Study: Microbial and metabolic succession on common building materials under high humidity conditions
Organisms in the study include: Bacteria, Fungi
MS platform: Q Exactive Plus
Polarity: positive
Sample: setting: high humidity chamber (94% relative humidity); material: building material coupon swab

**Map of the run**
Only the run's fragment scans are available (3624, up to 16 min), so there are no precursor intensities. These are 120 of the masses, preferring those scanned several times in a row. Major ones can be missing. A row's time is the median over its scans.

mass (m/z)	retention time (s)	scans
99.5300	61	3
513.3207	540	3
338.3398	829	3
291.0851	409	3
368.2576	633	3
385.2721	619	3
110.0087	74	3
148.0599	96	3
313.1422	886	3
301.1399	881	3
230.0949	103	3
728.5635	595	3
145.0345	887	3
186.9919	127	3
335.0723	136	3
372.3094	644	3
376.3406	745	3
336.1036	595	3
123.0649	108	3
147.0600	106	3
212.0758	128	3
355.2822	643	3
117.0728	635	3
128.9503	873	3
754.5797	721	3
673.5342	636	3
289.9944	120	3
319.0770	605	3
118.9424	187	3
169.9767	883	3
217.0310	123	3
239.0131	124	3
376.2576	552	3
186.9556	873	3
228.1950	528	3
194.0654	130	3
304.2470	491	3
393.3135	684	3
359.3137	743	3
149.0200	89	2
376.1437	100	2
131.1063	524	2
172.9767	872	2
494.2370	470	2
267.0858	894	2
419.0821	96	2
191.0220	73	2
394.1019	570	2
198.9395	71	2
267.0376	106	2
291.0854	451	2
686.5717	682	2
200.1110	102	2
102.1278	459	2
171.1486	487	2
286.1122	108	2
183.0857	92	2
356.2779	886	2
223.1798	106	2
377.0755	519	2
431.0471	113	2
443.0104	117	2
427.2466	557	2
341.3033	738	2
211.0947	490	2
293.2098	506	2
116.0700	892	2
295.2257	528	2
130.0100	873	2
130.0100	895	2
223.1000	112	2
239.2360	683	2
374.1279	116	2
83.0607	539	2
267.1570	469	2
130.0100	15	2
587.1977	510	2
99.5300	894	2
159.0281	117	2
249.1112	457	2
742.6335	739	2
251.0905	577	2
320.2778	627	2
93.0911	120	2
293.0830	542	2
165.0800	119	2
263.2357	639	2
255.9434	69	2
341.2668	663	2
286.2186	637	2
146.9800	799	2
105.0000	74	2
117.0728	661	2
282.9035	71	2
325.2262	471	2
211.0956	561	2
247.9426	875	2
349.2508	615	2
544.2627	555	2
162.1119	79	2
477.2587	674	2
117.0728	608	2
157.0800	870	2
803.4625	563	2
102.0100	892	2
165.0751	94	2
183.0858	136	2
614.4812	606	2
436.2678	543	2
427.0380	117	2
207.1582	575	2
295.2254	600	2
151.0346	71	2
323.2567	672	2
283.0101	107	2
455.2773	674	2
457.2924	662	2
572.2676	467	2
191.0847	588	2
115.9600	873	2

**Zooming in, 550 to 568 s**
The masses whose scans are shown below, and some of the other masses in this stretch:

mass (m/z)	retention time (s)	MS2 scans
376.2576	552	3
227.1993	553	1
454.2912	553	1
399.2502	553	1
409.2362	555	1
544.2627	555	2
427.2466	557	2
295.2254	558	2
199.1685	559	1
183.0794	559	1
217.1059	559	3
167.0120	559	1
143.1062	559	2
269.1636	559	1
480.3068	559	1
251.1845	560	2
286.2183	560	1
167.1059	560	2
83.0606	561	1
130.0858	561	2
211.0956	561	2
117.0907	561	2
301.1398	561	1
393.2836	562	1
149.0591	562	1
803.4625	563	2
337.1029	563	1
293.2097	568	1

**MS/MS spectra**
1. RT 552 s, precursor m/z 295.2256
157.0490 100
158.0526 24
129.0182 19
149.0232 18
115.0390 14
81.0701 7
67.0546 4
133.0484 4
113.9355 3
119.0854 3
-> The ion is C18H31O3+. This scan alone may not settle the call. Some main peaks are unassigned, so the spectrum may be mixed.

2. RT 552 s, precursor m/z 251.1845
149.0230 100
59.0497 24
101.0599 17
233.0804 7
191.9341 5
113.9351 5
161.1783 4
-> Fragments with one fitting formula: 59.0497 C3H7O+. No formula scored well. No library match.

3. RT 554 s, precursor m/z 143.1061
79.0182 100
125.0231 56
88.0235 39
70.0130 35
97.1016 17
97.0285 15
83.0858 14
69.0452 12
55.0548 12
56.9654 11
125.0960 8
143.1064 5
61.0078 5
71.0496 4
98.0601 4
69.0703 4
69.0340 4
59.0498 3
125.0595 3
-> C8H15O2+; most likely C8H14O2 as [M+H]+. No structure assigned. Some main peaks are unassigned, so the spectrum may be mixed.

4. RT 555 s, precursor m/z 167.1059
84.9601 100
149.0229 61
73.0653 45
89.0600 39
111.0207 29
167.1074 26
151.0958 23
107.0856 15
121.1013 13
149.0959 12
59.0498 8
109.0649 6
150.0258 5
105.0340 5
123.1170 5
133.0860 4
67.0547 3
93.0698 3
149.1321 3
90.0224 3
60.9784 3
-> C10H15O2+; most likely C10H14O2 as [M+H]+. No structure assigned. Some main peaks are unassigned, so the spectrum may be mixed.

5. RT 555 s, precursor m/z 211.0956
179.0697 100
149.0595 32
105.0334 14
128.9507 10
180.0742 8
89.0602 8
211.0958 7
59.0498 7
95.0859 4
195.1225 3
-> C11H15O4+; most likely C11H14O4 as [M+H]+. No structure assigned. Estimated probability 0.99.
Annotated peaks:
  m/z 59.0498 C3H7O+ loss of C8H8O3
  m/z 89.0602 C4H9O2+ loss of C7H6O2
  m/z 105.0334 C7H5O+ loss of C4H10O3
  m/z 149.0595 C9H9O2+ loss of C2H6O2
  m/z 179.0697 C10H11O3+ loss of CH4O
  m/z 211.0958 C11H15O4+ precursor

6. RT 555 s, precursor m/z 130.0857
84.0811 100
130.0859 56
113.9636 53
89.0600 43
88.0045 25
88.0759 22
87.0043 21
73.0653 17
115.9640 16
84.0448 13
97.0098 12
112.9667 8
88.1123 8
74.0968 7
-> The ion is C6H12NO2+. Estimated probability 1.00. Class: Carboxylic acids and derivatives.
Annotated peaks:
  m/z 73.0653 C4H9O+ loss of C2H3NO
  m/z 74.0968 C4H12N+ loss of C2O2
  m/z 84.0448 C4H6NO+ loss of C2H6O
  m/z 84.0811 C5H10N+ loss of CH2O2
  m/z 88.0759 C4H10NO+ loss of C2H2O
  m/z 89.0600 C4H9O2+ loss of C2H3N
  m/z 130.0859 C6H12NO2+ precursor

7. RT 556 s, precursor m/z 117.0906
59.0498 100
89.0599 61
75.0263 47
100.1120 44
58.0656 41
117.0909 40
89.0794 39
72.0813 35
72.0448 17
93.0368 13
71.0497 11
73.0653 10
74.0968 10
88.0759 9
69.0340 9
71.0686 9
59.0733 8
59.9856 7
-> Best ion formula, uncertain: C6H13O2+. Some main peaks are unassigned, so the spectrum may be mixed.

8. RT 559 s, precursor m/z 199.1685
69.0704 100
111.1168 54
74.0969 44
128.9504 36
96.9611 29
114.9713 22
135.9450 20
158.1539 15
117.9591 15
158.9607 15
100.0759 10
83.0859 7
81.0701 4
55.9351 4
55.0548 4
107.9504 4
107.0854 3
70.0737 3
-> The ion is C12H23O2+. This scan alone may not settle the call. Some main peaks are unassigned, so the spectrum may be mixed.

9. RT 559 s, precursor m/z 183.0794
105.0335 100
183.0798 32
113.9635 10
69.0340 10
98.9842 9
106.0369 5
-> Likely Benzophenone, O=C(c1ccccc1)c1ccccc1 (C13H10O, [M+H]+). Estimated probability 0.80.
Chance of each structure for C13H10O [M+H]+:
  0.80 Benzophenone, O=C(c1ccccc1)c1ccccc1
  0.04 1-phenylhepta-3,5-diyn-1-one, CC#CC#CCC(=O)c1ccccc1
  0.16 something else
Annotated peaks:
  m/z 69.0340 C4H5O+ loss of C9H6
  m/z 105.0335 C7H5O+ benzoyl
  m/z 183.0798 C13H11O+ precursor

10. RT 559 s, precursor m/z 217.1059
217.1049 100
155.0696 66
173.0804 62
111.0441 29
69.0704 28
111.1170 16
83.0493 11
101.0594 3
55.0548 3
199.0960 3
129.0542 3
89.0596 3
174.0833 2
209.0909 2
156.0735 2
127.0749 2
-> Candidate ion formulas, none certain: C10H17O5+, score 0.78. The first would be C10H16O5 as [M+H]+. If C10H17O5+: fragments: 199.0960 C10H15O4+, 173.0804 C8H13O4+, 155.0696 C8H11O3+, 129.0542 C6H9O3+, 111.1170 C8H15+, 111.0441 C6H7O2+, 101.0594 C5H9O2+, 89.0596 C4H9O2+, 83.0493 C5H7O+, 69.0704 C5H9+, 55.0548 C4H7+. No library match.

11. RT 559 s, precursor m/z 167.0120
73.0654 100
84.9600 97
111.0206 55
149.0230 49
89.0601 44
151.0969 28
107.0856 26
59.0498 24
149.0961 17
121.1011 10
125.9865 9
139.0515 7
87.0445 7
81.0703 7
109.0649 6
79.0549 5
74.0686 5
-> Fragments with one fitting formula: 87.0445 C4H7O2+, 59.0498 C3H7O+. No formula scored well. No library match.

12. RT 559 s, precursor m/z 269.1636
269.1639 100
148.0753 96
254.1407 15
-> [M+H]+ of C17H20N2O: Michler`s ketone, CN(C)c1ccc(C(=O)c2ccc(N(C)C)cc2)cc1. Estimated probability 0.96.
Chance of each structure for C17H20N2O [M+H]+:
  0.96 Michler`s ketone, CN(C)c1ccc(C(=O)c2ccc(N(C)C)cc2)cc1
  0.04 something else
Annotated peaks:
  m/z 148.0753 C9H10NO+ loss of C8H11N
  m/z 254.1407 C16H18N2O+•
  m/z 269.1639 C17H21N2O+ precursor

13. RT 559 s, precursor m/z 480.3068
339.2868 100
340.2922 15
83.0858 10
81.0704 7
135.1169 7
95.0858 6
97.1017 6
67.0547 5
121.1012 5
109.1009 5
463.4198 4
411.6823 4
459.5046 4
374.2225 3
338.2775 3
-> lysophosphatidylethanolamine; LPE 18:1; C23H46NO7P; [M+H]+.
Annotated peaks:
  m/z 67.0547 C5H7+
  m/z 81.0704 C6H9+
  m/z 83.0858 C6H11+
  m/z 95.0858 C7H11+
  m/z 97.1017 C7H13+
  m/z 109.1009 C8H13+
  m/z 121.1012 C9H13+
  m/z 135.1169 C10H15+

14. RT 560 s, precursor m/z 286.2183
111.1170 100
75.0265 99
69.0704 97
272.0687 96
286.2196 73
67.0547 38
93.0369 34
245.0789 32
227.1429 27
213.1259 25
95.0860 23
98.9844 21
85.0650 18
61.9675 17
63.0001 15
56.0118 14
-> Candidate ion formulas, none certain: C16H32NOS+, score 0.67. The first would be C16H31NOS as [M+H]+. If C16H32NOS+: assigned product ions: 111.1170 C8H15+, 95.0860 C7H11+, 93.0369 C3H9OS+, 85.0650 C5H9O+, 75.0265 C3H7S+, 69.0704 C5H9+, 67.0547 C5H7+. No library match.

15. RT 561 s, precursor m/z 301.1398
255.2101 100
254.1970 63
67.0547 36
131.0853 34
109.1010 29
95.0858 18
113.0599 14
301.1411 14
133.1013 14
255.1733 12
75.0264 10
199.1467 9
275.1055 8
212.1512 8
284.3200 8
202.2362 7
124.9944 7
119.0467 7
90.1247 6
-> Best ion formula, uncertain: C16H22NaO4+.

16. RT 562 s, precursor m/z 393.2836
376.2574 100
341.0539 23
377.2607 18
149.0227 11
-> Best ion formula, uncertain: C21H37N4O3+. Estimated probability 0.64.
Chance of each structure for C21H33N3O3 [M+NH4]+:
  0.25 CC(C)(C)C(=O)Nc1cc(NC(=O)C(C)(C)C)cc(NC(=O)C(C)(C)C)c1
  0.75 something else
Annotated peaks:
  m/z 149.0227 C8H5O3+
  m/z 376.2574 C21H34N3O3+ loss of NH3

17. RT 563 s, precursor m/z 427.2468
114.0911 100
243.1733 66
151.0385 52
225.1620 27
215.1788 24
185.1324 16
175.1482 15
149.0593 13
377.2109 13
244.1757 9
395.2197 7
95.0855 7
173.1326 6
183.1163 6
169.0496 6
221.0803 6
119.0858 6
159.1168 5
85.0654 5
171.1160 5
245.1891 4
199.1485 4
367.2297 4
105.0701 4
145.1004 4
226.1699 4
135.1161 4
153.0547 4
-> The ion is C26H35O5+. This scan alone may not settle the call. Estimated probability 0.94.
Annotated peaks:
  m/z 85.0654 C5H9O+
  m/z 95.0855 C7H11+
  m/z 119.0858 C9H11+
  m/z 149.0593 C9H9O2+
  m/z 151.0385 C8H7O3+
  m/z 159.1168 C12H15+
  m/z 169.0496 C8H9O4+
  m/z 171.1160 C13H15+
  m/z 173.1326 C13H17+
  m/z 175.1482 C13H19+
  m/z 183.1163 C14H15+
  m/z 185.1324 C14H17+
  m/z 199.1485 C15H19+
  m/z 215.1788 C16H23+
  m/z 221.0803 C12H13O4+
  m/z 243.1733 C17H23O+ loss of C9H12O4
  m/z 245.1891 C17H25O+ loss of C9H10O4
  m/z 377.2109 C25H29O3+
  m/z 395.2197 C25H31O4+ loss of CH4O

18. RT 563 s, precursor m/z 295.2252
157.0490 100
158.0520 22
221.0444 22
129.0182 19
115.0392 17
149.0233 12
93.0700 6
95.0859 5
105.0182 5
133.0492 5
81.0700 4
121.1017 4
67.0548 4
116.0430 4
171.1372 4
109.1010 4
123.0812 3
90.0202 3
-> The ion is C18H31O3+. This scan alone may not settle the call. Some main peaks are unassigned, so the spectrum may be mixed.

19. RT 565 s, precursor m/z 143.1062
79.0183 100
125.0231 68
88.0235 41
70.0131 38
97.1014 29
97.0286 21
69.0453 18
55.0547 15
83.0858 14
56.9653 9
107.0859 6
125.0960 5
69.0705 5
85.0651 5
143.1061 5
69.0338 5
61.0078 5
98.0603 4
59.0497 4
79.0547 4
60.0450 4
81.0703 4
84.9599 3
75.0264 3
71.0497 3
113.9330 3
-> C8H15O2+; most likely C8H14O2 as [M+H]+. No structure assigned. Some main peaks are unassigned, so the spectrum may be mixed.

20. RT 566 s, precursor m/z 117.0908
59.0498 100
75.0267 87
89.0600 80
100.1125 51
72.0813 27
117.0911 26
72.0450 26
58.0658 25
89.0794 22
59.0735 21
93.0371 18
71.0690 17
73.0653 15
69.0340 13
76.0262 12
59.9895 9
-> Best ion formula, uncertain: C6H13O2+. Some main peaks are unassigned, so the spectrum may be mixed.

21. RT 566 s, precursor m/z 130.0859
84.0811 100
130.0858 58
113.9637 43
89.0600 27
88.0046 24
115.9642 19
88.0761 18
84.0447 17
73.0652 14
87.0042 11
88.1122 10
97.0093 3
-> C6H12NO2+; most likely C6H11NO2 as [M+H]+. No structure assigned. Estimated probability 0.98.
Chance of each structure for C6H11NO2 [M+H]+:
  0.19 Pipecolic acid, O=C(O)C1CCCCN1
  0.07 cycloleucine, NC1(C(=O)O)CCCC1
  0.04 N-Methyl-L-proline, CN1CCCC1C(=O)O
  0.04 2-iminohexanoic acid, CCCCC(=N)C(=O)O
  0.66 something else
Annotated peaks:
  m/z 73.0652 C4H9O+ loss of C2H3NO
  m/z 84.0447 C4H6NO+ loss of C2H6O
  m/z 84.0811 C5H10N+ loss of CH2O2
  m/z 88.0761 C4H10NO+ loss of C2H2O
  m/z 89.0600 C4H9O2+ loss of C2H3N
  m/z 130.0858 C6H12NO2+ precursor

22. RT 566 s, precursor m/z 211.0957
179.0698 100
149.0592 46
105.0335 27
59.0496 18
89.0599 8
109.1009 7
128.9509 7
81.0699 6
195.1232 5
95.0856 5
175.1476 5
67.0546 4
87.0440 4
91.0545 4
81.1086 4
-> C11H15O4+; most likely C11H14O4 as [M+H]+. No structure assigned. Estimated probability 0.99. Class: Benzene and substituted derivatives.
Annotated peaks:
  m/z 59.0496 C3H7O+ loss of C8H8O3
  m/z 67.0546 C5H7+ loss of C6H8O4
  m/z 81.0699 C6H9+ loss of C5H6O4
  m/z 87.0440 C4H7O2+ loss of C7H8O2
  m/z 89.0599 C4H9O2+ loss of C7H6O2
  m/z 95.0856 C7H11+ loss of C4H4O4
  m/z 105.0335 C7H5O+ loss of C4H10O3
  m/z 109.1009 C8H13+ loss of C3H2O4
  m/z 149.0592 C9H9O2+ loss of C2H6O2
  m/z 179.0698 C10H11O3+ loss of CH4O

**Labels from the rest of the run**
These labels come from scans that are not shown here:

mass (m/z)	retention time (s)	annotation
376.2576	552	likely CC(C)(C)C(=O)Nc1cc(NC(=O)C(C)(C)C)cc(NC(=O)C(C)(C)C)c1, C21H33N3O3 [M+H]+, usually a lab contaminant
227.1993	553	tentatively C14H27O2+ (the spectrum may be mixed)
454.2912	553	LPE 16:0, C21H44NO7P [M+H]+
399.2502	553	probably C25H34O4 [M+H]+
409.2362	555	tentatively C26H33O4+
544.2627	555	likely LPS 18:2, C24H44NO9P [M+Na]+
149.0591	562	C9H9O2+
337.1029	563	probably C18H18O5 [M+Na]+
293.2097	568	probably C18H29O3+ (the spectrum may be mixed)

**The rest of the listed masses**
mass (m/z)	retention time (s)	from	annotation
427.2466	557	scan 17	probably C26H35O5+
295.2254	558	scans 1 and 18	probably C18H31O3+ (the spectrum may be mixed)
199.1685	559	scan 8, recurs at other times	probably C12H23O2+ (the spectrum may be mixed) (perhaps background, or a peak's tail)
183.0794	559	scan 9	likely Benzophenone, C13H10O [M+H]+, usually a lab contaminant
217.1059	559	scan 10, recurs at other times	unknown (perhaps background, or a peak's tail)
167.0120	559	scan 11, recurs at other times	unknown (perhaps background, or a peak's tail)
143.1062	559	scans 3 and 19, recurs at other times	probably C8H14O2 [M+H]+ (the spectrum may be mixed) (perhaps background, or a peak's tail)
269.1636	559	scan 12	Michler`s ketone, C17H20N2O [M+H]+, usually a lab contaminant
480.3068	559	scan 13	LPE 18:1, C23H46NO7P [M+H]+
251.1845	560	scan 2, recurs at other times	unknown (perhaps background, or a peak's tail)
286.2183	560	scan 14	unknown
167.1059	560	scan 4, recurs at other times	probably C10H14O2 [M+H]+ (the spectrum may be mixed) (perhaps background, or a peak's tail)
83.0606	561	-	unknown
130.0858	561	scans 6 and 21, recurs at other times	probably C6H11NO2 [M+H]+ (perhaps background, or a peak's tail)
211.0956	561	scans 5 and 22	probably C11H14O4 [M+H]+
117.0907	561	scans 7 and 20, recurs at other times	tentatively C6H13O2+ (the spectrum may be mixed) (perhaps background, or a peak's tail)
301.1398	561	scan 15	tentatively C16H22NaO4+
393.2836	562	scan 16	tentatively C21H37N4O3+
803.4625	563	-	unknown